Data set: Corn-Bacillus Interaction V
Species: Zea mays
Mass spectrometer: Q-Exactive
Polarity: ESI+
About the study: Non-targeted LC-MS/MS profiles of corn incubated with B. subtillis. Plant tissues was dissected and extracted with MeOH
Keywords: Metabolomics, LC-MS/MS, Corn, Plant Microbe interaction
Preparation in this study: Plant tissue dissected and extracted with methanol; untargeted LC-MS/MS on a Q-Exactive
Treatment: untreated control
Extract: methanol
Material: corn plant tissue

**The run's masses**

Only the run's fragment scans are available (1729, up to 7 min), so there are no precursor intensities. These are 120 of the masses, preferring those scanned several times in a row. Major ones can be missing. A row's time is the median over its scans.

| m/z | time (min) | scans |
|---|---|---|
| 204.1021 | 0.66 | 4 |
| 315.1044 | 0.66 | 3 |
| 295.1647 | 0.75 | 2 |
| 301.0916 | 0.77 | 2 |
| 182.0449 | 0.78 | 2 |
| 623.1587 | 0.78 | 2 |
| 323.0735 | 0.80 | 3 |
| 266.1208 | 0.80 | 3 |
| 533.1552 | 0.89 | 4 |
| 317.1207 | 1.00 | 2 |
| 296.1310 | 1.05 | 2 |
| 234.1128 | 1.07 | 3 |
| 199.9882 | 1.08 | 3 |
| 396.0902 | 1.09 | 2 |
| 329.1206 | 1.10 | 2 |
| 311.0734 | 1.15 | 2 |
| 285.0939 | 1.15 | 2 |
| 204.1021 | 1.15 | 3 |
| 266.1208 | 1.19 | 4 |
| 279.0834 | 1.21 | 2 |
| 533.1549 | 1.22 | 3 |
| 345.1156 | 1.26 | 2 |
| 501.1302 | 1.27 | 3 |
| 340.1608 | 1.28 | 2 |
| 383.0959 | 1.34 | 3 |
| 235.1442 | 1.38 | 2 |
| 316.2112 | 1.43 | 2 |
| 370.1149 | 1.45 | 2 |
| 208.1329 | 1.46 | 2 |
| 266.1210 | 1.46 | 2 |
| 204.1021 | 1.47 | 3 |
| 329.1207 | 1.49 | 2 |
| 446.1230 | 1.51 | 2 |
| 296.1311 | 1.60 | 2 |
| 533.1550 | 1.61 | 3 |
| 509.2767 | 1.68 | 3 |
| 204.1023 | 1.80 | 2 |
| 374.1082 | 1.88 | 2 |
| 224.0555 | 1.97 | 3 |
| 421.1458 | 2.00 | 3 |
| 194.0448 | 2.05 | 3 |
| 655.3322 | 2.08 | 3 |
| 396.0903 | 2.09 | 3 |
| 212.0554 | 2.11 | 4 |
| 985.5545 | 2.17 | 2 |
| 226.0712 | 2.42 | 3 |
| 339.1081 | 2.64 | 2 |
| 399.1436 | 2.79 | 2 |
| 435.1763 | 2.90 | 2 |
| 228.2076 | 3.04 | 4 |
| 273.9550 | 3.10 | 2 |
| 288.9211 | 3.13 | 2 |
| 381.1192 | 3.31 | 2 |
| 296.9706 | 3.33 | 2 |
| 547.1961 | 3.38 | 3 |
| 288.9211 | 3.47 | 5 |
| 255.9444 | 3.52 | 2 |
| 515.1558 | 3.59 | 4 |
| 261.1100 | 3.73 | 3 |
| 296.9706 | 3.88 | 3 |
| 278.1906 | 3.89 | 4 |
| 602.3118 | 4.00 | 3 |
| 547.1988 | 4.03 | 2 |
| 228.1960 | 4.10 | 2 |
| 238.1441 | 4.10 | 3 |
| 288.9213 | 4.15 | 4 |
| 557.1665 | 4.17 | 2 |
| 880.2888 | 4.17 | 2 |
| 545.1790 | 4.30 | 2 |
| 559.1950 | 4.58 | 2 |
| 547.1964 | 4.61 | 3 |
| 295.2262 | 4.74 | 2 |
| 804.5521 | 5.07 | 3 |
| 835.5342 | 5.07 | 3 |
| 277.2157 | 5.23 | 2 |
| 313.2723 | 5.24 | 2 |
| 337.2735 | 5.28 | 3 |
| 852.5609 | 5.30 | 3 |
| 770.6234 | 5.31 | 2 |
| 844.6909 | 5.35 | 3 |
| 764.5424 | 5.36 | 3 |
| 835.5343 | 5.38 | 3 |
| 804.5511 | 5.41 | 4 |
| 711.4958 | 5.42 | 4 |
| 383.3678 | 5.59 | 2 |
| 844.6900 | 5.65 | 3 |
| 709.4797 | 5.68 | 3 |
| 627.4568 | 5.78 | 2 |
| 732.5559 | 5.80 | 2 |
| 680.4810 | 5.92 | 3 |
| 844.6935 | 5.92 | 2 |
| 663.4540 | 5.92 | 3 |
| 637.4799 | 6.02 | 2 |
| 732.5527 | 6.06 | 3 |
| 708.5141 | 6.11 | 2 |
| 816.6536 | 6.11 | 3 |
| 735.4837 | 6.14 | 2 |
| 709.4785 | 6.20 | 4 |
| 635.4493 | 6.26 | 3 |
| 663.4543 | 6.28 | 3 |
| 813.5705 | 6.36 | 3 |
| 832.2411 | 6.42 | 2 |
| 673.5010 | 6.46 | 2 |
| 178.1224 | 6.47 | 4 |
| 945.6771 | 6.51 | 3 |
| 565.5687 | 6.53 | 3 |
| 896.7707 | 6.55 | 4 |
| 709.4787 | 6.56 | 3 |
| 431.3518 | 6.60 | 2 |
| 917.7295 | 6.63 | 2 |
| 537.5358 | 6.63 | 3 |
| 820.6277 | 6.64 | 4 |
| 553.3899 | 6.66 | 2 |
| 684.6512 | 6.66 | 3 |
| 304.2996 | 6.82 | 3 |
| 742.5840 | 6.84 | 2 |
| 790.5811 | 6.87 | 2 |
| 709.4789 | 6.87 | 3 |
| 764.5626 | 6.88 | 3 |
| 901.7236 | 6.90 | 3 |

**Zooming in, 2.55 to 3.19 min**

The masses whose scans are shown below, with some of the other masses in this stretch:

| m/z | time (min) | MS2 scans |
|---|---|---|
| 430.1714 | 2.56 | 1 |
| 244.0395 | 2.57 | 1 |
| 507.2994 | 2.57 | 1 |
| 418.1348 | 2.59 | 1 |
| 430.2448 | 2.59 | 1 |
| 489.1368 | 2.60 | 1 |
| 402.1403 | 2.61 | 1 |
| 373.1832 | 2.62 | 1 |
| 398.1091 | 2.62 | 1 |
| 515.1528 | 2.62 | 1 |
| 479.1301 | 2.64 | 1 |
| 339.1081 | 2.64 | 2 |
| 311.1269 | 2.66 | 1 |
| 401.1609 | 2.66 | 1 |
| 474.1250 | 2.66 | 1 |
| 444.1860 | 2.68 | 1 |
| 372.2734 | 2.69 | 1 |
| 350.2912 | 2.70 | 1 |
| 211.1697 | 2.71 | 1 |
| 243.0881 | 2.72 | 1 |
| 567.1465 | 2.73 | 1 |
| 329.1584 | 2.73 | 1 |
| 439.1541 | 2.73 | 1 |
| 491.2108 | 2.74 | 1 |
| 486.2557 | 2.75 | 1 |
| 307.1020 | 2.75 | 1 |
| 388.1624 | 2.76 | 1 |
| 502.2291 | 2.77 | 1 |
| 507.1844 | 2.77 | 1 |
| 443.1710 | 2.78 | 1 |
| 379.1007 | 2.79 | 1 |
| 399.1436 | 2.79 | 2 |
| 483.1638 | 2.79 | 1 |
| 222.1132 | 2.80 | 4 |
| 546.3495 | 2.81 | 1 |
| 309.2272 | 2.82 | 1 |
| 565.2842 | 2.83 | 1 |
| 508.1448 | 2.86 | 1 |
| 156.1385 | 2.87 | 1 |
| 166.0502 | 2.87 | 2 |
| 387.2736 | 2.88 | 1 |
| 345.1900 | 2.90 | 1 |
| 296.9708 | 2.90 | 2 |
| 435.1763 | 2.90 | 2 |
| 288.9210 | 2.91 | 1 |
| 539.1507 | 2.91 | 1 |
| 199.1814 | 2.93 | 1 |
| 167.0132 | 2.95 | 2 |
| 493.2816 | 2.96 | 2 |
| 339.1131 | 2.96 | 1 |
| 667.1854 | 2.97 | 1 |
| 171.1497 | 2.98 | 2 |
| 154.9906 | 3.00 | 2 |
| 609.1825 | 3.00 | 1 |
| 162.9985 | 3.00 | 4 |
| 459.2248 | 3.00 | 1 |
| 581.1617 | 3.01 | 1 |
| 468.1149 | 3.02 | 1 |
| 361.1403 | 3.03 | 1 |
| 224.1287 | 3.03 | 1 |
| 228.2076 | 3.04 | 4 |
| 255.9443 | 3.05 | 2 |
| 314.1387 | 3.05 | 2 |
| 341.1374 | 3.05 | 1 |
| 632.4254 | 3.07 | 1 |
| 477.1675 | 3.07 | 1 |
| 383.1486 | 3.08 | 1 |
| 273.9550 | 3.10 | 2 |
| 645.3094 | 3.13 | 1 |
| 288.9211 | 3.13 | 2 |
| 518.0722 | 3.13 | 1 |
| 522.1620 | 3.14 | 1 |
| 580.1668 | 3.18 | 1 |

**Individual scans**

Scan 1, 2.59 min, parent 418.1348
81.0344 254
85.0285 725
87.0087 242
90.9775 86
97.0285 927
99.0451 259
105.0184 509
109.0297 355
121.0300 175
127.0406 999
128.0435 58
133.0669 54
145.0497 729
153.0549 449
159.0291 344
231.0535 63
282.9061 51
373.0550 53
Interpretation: Composition C17H24NO11+; not identified further. Confidence 0.90. Class: Organooxygen compounds. This scan alone may not settle the call.
Peak assignments: m/z 81.0344 C5H5O+; m/z 85.0285 C4H5O2+; m/z 87.0087 C3H3O3+; m/z 97.0285 C5H5O2+; m/z 99.0451 C5H7O2+; m/z 105.0184 C3H5O4+; m/z 145.0497 C6H9O4+; m/z 153.0549 C8H9O3+; m/z 159.0291 C6H7O5+

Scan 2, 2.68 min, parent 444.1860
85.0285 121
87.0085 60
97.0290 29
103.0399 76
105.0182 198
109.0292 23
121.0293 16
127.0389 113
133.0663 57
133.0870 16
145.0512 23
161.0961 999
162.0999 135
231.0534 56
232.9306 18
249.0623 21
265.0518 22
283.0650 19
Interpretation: Likely formula C20H26O10 ([M+NH4]+, ion C20H30NO10+). Confidence 0.95.
Peak assignments: m/z 85.0285 C4H5O2+; m/z 87.0085 C3H3O3+; m/z 103.0399 C4H7O3+; m/z 105.0182 C3H5O4+; m/z 127.0389 C6H7O3+; m/z 161.0961 C11H13O+

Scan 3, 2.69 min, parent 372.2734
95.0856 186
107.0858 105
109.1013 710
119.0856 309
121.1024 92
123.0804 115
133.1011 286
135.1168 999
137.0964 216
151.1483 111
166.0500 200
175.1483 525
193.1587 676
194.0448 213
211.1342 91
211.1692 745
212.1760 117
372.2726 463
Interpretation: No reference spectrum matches. Ranked ion formulas (unconfirmed): C20H38NO5+ 0.28. Low-mass fragments fit 151.1483 C11H19+, 137.0964 C9H13O+, 135.1168 C10H15+, 133.1011 C10H13+, 123.0804 C8H11O+, 119.0856 C9H11+, 109.1013 C8H13+, 107.0858 C8H11+, 95.0856 C7H11+.

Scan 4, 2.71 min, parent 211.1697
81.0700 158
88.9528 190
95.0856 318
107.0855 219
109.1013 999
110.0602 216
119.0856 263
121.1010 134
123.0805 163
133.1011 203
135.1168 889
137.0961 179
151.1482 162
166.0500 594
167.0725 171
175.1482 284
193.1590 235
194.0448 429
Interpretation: Likely formula C13H22O2 ([M+H]+, ion C13H23O2+). Confidence 0.96.
Peak assignments: m/z 81.0700 C6H9+; m/z 95.0856 C7H11+; m/z 107.0855 C8H11+; m/z 109.1013 C8H13+; m/z 121.1010 C9H13+ loss of C4H10O2; m/z 123.0805 C8H11O+ loss of C5H12O; m/z 133.1011 C10H13+; m/z 135.1168 C10H15+ loss of C3H8O2; m/z 137.0961 C9H13O+ loss of C4H10O; m/z 151.1482 C11H19+ loss of C2H4O2; m/z 175.1482 C13H19+ loss of 2 H2O; m/z 193.1590 C13H21O+ loss of H2O

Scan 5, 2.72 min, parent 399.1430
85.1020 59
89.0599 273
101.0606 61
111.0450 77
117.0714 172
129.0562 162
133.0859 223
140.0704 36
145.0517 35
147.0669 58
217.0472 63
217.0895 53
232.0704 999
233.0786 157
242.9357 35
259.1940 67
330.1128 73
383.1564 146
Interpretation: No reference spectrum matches. No formula scored well. Low-mass fragments fit 147.0669 C7H7N4+, 133.0859 C6H13O3+, 89.0599 C4H9O2+.

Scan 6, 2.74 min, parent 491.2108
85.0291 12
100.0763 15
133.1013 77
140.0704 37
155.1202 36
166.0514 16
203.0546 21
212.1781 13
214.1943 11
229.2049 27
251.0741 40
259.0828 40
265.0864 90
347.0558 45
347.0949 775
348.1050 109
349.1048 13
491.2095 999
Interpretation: [M+Na]+ of C20H36O12; a weak lead is Nonioside C, CCCCCCCC(=O)OC1OC(COC2OC(CO)C(O)C(O)C2O)C(O)C(O)C1O or something close to it. Confidence 0.53. Class: Fatty Acyls.
Peak assignments: m/z 133.1013 C10H13+; m/z 251.0741 C7H16NaO8+; m/z 265.0864 C17H13O3+; m/z 347.0949 C12H20NaO10+; m/z 491.2095 C20H36NaO12+ precursor

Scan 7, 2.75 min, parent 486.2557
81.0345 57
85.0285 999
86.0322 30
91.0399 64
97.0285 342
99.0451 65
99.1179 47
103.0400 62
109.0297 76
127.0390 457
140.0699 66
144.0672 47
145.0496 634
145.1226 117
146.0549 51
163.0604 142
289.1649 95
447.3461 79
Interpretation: Elutes with scan 6, and together they fit one molecule, C20H36O12, as [M+Na]+ there and [M+NH4]+ here. The ion is then C20H40NO12+.
Peak assignments: m/z 85.0285 C4H5O2+; m/z 91.0399 C3H7O3+; m/z 97.0285 C5H5O2+; m/z 103.0400 C4H7O3+; m/z 127.0390 C6H7O3+; m/z 145.0496 C6H9O4+; m/z 145.1226 C8H17O2+; m/z 163.0604 C6H11O5+; m/z 289.1649 C14H25O6+

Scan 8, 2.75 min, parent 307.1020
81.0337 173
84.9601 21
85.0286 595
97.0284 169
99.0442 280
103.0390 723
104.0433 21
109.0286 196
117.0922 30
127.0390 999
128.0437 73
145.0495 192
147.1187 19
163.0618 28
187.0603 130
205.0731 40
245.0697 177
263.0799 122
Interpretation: Composition C12H19O9+; not identified further. Confidence 1.00.
Peak assignments: m/z 81.0337 C5H5O+; m/z 85.0286 C4H5O2+; m/z 97.0284 C5H5O2+; m/z 99.0442 C5H7O2+; m/z 103.0390 C4H7O3+; m/z 109.0286 C6H5O2+; m/z 127.0390 C6H7O3+; m/z 145.0495 C6H9O4+; m/z 187.0603 C8H11O5+

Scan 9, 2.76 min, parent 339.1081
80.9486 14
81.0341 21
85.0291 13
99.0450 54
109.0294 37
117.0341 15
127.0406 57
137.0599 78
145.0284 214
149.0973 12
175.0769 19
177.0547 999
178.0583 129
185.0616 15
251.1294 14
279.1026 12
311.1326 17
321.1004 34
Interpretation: Composition C16H19O8+; not identified further. Confidence 0.98.
Peak assignments: m/z 99.0450 C5H7O2+; m/z 137.0599 C8H9O2+; m/z 145.0284 C9H5O2+; m/z 177.0547 C10H9O3+

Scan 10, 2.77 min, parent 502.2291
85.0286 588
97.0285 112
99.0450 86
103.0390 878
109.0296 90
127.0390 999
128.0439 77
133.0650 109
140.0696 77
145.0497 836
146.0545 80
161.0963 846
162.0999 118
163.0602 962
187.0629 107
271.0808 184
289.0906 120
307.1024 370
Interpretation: Likely formula C23H32O11 ([M+NH4]+, ion C23H36NO11+). Confidence 0.96.
Peak assignments: m/z 85.0286 C4H5O2+; m/z 97.0285 C5H5O2+; m/z 99.0450 C5H7O2+; m/z 103.0390 C4H7O3+; m/z 127.0390 C6H7O3+; m/z 133.0650 C9H9O+; m/z 145.0497 C6H9O4+; m/z 161.0963 C11H13O+; m/z 163.0602 C6H11O5+; m/z 187.0629 C11H9NO2+•; m/z 271.0808 C12H15O7+; m/z 307.1024 C12H19O9+

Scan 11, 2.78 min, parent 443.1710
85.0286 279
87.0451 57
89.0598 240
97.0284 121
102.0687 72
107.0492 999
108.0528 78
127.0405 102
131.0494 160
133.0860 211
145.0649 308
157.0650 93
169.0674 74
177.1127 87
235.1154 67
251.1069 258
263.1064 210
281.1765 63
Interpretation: Composition C24H27O8+; not identified further. Confidence 0.93.
Peak assignments: m/z 85.0286 C4H5O2+; m/z 87.0451 C4H7O2+; m/z 89.0598 C4H9O2+; m/z 97.0284 C5H5O2+; m/z 107.0492 C7H7O+; m/z 131.0494 C9H7O+; m/z 133.0860 C6H13O3+; m/z 145.0649 C10H9O+; m/z 157.0650 C11H9O+; m/z 177.1127 C8H17O4+; m/z 251.1069 C17H15O2+; m/z 263.1064 C18H15O2+
Ranked candidates for C24H28O9 [M+H-H2O]+: OCC=Cc1ccc2c(c1)C(CO)C(c1ccc(OC3OC(CO)C(O)C(O)C3O)cc1)O2 (in silico), p=0.13; not listed, p=0.87

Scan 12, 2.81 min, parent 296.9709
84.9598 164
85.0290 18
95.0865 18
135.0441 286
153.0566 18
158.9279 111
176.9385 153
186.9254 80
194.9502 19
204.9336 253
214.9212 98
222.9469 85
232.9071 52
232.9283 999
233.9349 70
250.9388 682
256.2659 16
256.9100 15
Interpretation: Likely inorganic or metal-containing ion. Confidence 0.80.

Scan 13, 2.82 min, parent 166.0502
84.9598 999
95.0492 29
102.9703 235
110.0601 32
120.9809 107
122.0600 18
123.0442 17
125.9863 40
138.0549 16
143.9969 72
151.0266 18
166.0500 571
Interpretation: Likely calcium adduct ion: CaC2H12N3O3+. Confidence 0.59.

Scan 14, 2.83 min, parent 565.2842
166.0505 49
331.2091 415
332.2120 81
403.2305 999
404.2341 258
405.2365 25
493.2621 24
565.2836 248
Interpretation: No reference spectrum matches. Ranked ion formulas (unconfirmed): C31H41N4O4S+ 0.19. Mass differences fit C6H10O5 to 403.2305.

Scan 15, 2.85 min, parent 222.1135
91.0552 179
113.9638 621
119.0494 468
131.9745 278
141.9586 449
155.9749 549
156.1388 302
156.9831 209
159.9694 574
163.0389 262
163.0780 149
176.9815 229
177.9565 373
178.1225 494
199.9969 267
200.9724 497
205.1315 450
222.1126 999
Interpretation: Best ion formula, uncertain: C12H16NO3+. This scan alone may not settle the call. Some main peaks are unassigned, so the spectrum may be mixed.

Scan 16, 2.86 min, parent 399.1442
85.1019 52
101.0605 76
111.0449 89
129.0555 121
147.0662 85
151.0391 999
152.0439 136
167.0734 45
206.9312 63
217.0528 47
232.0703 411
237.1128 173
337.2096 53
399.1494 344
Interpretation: Best ion formula, uncertain: C22H23O7+. Another ion of the same compound would help confirm this. Confidence 0.75.
Peak assignments: m/z 85.1019 C6H13+; m/z 101.0605 C5H9O2+; m/z 111.0449 C6H7O2+; m/z 129.0555 C6H9O3+; m/z 147.0662 C6H11O4+; m/z 151.0391 C8H7O3+; m/z 237.1128 C13H17O4+

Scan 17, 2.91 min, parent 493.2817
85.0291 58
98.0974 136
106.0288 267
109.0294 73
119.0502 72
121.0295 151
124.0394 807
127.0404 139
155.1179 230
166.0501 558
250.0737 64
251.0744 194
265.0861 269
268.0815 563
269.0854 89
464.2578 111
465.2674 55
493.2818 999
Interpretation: [M+H]+ of C28H36N4O4; a weak lead is O=C1C2c3cc(ccc3OC2c2ccc(O)cc2)C2CC(O)=NCCCN1CCCCNCCCN2 or something close to it. Confidence 0.51. Class: 2-arylbenzofuran flavonoids. This scan alone may not settle the call.
Peak assignments: m/z 85.0291 C4H5O2+; m/z 98.0974 C6H12N+; m/z 106.0288 C6H4NO+; m/z 109.0294 C6H5O2+; m/z 119.0502 C8H7O+; m/z 124.0394 C6H6NO2+; m/z 155.1179 C8H15N2O+; m/z 166.0501 C8H8NO3+; m/z 265.0861 C17H13O3+; m/z 493.2818 C28H37N4O4+ precursor
Ranked candidates for C28H36N4O4 [M+H]+: O=C1C2c3cc(ccc3OC2c2ccc(O)cc2)C2CC(O)=NCCCN1CCCCNCCCN2, p=0.30; O=C1CC2NCCCCNCCCN(CCCN1)C(=O)C1c3cc2ccc3OC1c1ccc(O)cc1, p=0.07; O=C1CC2NCCCNCCCCN(CCCN1)C(=O)C=Cc1ccc(O)c(c1)Oc1ccc2cc1, p=0.06; O=C1CC2NCCCNCCCCN(CCCN1)C(=O)C1c3c(cccc32)OC1c1ccc(O)cc1, p=0.05; not listed, p=0.52

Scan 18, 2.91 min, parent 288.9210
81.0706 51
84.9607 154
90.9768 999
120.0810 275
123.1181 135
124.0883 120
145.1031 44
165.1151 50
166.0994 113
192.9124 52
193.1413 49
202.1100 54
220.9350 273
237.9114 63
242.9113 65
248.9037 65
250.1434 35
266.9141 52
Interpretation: Likely inorganic or metal-containing ion. This scan alone may not settle the call. Confidence 0.78.

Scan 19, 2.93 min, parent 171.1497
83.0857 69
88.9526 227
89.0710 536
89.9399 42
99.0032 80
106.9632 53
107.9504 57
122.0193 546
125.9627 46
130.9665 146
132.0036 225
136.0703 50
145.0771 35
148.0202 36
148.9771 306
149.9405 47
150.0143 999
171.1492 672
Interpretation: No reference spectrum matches. No formula scored well. Low-mass fragments fit 89.0710 C3H9N2O+, 83.0857 C6H11+.

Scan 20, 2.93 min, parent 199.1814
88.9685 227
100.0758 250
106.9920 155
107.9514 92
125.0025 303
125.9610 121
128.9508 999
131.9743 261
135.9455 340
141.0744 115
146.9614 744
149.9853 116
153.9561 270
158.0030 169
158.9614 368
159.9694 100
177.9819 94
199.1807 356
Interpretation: Best ion formula, uncertain: C11H23N2O+. The call may need more than this one scan. Some main peaks are unassigned, so the spectrum may be mixed.

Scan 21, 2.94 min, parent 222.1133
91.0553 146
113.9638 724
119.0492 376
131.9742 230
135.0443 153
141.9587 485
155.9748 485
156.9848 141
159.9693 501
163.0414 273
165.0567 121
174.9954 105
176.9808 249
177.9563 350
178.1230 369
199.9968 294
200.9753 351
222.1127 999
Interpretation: Best ion formula, uncertain: C12H16NO3+. This scan alone may not settle the call. Some main peaks are unassigned, so the spectrum may be mixed.

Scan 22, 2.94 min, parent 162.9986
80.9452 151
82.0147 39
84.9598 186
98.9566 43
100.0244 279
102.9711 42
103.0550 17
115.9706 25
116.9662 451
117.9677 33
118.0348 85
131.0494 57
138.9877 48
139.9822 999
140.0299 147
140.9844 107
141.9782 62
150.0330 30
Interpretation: Likely inorganic or metal-containing ion. This scan alone may not settle the call. Confidence 0.74.

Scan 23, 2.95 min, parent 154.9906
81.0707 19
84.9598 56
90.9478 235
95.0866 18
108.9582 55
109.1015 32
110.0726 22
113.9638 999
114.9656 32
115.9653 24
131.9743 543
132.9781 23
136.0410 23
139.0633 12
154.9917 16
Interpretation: Likely inorganic or metal-containing ion. Confidence 0.80.

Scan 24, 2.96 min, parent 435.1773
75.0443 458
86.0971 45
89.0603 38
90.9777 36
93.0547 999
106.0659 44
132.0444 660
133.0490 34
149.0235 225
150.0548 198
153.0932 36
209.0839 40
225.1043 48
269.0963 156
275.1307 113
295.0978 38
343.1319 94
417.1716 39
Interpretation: Likely formula C21H26N2O8 ([M+H]+, ion C21H27N2O8+). Confidence 0.84. Class: Benzene and substituted derivatives.
Peak assignments: m/z 75.0443 C3H7O2+; m/z 86.0971 C5H12N+; m/z 93.0547 C3H9O3+; m/z 106.0659 C7H8N+; m/z 132.0444 C8H6NO+; m/z 149.0235 C8H5O3+; m/z 150.0548 C8H8NO2+; m/z 269.0963 C20H13O+; m/z 275.1307 C19H17NO+•
Ranked candidates for C21H26N2O8 [M+H]+: O=C(Nc1ccc(Cc2ccc(NC(=O)OCC(O)CO)cc2)cc1)OCC(O)CO (in silico), p=0.20; O=C(Nc1ccc(Cc2ccc(NC(=O)OC(CO)CO)cc2)cc1)OC(CO)CO, p=0.03; not listed, p=0.77

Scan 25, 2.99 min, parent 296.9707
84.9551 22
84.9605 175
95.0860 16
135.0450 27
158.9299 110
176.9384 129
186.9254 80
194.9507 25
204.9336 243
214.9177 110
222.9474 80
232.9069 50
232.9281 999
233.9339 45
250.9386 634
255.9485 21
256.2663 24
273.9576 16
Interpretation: Likely inorganic or metal-containing ion. Confidence 0.80.

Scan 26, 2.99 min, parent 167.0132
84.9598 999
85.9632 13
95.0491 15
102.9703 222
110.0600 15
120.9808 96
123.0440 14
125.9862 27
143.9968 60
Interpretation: Likely inorganic or metal-containing ion. Confidence 0.80.

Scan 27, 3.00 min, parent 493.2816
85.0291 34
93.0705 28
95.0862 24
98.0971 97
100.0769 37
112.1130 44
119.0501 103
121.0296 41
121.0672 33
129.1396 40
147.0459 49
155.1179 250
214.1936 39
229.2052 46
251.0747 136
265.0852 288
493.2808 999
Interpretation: [M+H]+ of C28H36N4O4; a weak lead is O=C1C2c3cc(ccc3OC2c2ccc(O)cc2)C2CC(O)=NCCCN1CCCCNCCCN2 or something close to it. This scan alone may not settle the call. Confidence 0.51.
Peak assignments: m/z 85.0291 C4H5O2+; m/z 93.0705 C7H9+; m/z 95.0862 C7H11+; m/z 98.0971 C6H12N+; m/z 112.1130 C7H14N+; m/z 119.0501 C8H7O+; m/z 129.1396 C7H17N2+; m/z 155.1179 C8H15N2O+; m/z 265.0852 C17H13O3+; m/z 493.2808 C28H37N4O4+ precursor
Ranked candidates for C28H36N4O4 [M+H]+: O=C1C2c3cc(ccc3OC2c2ccc(O)cc2)C2CC(O)=NCCCN1CCCCNCCCN2, p=0.31; O=C1CC2NCCCNCCCCN(CCCN1)C(=O)C=Cc1ccc(O)c(c1)Oc1ccc2cc1, p=0.11; O=C1CC2NCCCNCCCCN(CCCN1)C(=O)C1c3c(cccc32)OC1c1ccc(O)cc1, p=0.10; O=C1CC2NCCCCNCCCN(CCCN1)C(=O)C1c3cc2ccc3OC1c1ccc(O)cc1, p=0.05; not listed, p=0.43

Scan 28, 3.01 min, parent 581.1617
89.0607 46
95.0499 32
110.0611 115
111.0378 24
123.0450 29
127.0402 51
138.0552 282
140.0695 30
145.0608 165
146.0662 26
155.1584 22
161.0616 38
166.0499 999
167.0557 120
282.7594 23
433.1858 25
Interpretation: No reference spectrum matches. No formula scored well. Low-mass fragments fit 145.0608 C5H9N2O3+, 138.0552 C7H8NO2+.

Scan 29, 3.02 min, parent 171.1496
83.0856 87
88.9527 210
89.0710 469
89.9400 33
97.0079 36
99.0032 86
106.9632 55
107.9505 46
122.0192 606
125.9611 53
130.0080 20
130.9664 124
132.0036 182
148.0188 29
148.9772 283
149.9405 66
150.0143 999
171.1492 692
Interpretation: Best ion formula, uncertain: C9H19N2O+. The call may need more than this one scan. Some main peaks are unassigned, so the spectrum may be mixed.

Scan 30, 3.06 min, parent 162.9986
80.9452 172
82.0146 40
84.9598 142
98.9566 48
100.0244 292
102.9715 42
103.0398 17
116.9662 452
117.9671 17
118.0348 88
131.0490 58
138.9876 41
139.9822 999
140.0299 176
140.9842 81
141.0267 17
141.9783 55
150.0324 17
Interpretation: Likely inorganic or metal-containing ion. This scan alone may not settle the call. Confidence 0.78.

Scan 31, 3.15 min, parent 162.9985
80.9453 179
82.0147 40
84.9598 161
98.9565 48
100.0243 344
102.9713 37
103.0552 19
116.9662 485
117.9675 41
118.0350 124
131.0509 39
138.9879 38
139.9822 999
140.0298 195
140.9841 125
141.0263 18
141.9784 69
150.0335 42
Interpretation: Likely inorganic or metal-containing ion. This scan alone may not settle the call. Confidence 0.78.

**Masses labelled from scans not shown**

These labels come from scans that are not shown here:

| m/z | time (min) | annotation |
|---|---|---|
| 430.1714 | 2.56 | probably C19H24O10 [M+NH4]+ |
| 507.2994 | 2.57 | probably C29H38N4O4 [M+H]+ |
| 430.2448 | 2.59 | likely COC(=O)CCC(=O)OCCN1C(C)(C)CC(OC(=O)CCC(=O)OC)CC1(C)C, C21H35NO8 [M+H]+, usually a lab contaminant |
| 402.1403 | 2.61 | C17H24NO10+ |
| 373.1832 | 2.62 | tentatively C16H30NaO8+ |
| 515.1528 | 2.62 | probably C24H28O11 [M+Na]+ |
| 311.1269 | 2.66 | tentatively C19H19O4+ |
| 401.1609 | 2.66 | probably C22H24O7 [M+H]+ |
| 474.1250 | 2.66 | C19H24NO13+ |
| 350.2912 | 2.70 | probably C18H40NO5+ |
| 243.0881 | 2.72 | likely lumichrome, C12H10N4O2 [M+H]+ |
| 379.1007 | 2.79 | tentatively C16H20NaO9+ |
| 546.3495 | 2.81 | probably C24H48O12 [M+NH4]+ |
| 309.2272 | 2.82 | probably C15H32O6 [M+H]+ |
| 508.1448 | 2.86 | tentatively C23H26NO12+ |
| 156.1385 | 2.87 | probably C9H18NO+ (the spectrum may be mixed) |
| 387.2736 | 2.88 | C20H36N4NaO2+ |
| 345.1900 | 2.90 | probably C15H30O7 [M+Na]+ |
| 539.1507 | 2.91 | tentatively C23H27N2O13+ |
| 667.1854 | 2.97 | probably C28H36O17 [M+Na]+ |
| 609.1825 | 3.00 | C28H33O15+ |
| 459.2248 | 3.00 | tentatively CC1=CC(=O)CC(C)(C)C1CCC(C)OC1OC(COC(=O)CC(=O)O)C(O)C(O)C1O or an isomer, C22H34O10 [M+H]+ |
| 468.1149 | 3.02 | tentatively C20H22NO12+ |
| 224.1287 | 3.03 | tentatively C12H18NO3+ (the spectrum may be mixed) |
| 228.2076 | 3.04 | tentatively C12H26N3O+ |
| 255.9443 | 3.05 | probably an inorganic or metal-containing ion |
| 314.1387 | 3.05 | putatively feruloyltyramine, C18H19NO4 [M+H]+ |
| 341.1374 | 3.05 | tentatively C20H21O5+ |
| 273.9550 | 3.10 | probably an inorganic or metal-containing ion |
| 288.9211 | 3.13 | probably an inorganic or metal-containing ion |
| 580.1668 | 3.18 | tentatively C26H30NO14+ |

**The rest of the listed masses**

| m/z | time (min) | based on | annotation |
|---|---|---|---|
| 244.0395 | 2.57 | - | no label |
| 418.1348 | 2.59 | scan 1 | probably C17H24NO11+ |
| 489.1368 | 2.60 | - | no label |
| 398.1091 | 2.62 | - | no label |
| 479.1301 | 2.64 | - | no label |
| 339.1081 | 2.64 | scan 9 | C16H19O8+ |
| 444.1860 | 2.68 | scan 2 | probably C20H26O10 [M+NH4]+ |
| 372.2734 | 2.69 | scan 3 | no label |
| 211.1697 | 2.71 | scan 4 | probably C13H22O2 [M+H]+ |
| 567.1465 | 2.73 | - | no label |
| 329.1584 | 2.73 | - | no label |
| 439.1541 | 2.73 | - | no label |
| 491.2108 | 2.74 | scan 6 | tentatively Nonioside C or an isomer, C20H36O12 [M+Na]+ |
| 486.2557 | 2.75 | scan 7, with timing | probably [M+NH4]+ of the molecule that gives 491.2108 (tentatively Nonioside C or an isomer) |
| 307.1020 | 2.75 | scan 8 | C12H19O9+ |
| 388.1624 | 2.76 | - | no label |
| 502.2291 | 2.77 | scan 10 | probably C23H32O11 [M+NH4]+ |
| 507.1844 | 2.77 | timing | probably [M+K]+ of the molecule that gives 491.2108 (tentatively Nonioside C or an isomer) |
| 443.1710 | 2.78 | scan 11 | C24H27O8+ |
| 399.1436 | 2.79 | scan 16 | tentatively C22H23O7+ |
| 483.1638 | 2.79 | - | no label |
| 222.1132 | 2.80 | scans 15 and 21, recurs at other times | tentatively C12H16NO3+ (the spectrum may be mixed) (perhaps background, or a peak's tail) |
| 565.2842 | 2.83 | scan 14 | no label |
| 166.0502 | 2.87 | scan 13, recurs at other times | probably a calcium adduct ion (perhaps background, or a peak's tail) |
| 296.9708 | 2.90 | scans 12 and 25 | probably an inorganic or metal-containing ion |
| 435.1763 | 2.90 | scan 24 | probably C21H26N2O8 [M+H]+ |
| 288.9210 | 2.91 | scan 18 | probably an inorganic or metal-containing ion |
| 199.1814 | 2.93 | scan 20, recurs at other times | tentatively C11H23N2O+ (the spectrum may be mixed) (perhaps background, or a peak's tail) |
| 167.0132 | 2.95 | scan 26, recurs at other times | probably an inorganic or metal-containing ion (perhaps background, or a peak's tail) |
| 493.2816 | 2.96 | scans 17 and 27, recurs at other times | tentatively O=C1C2c3cc(ccc3OC2c2ccc(O)cc2)C2CC(O)=NCCCN1CCCCNCCCN2 or an isomer, C28H36N4O4 [M+H]+ (perhaps background, or a peak's tail) |
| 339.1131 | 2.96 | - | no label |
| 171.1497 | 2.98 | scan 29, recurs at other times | tentatively C9H19N2O+ (the spectrum may be mixed) (perhaps background, or a peak's tail) |
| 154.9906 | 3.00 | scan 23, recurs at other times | probably an inorganic or metal-containing ion (perhaps background, or a peak's tail) |
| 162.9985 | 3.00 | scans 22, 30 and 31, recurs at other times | probably an inorganic or metal-containing ion (perhaps background, or a peak's tail) |
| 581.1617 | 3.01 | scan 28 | no label |
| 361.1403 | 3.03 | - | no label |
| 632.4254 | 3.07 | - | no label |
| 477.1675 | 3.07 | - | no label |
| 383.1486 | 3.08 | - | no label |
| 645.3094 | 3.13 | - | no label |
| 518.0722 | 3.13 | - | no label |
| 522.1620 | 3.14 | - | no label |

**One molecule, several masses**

- At 2.74 min, 3 masses probably come from one molecule, tentatively Nonioside C or an isomer (C20H36O12): 491.2108 [M+Na]+, 486.2557 [M+NH4]+ and 507.1844 [M+K]+.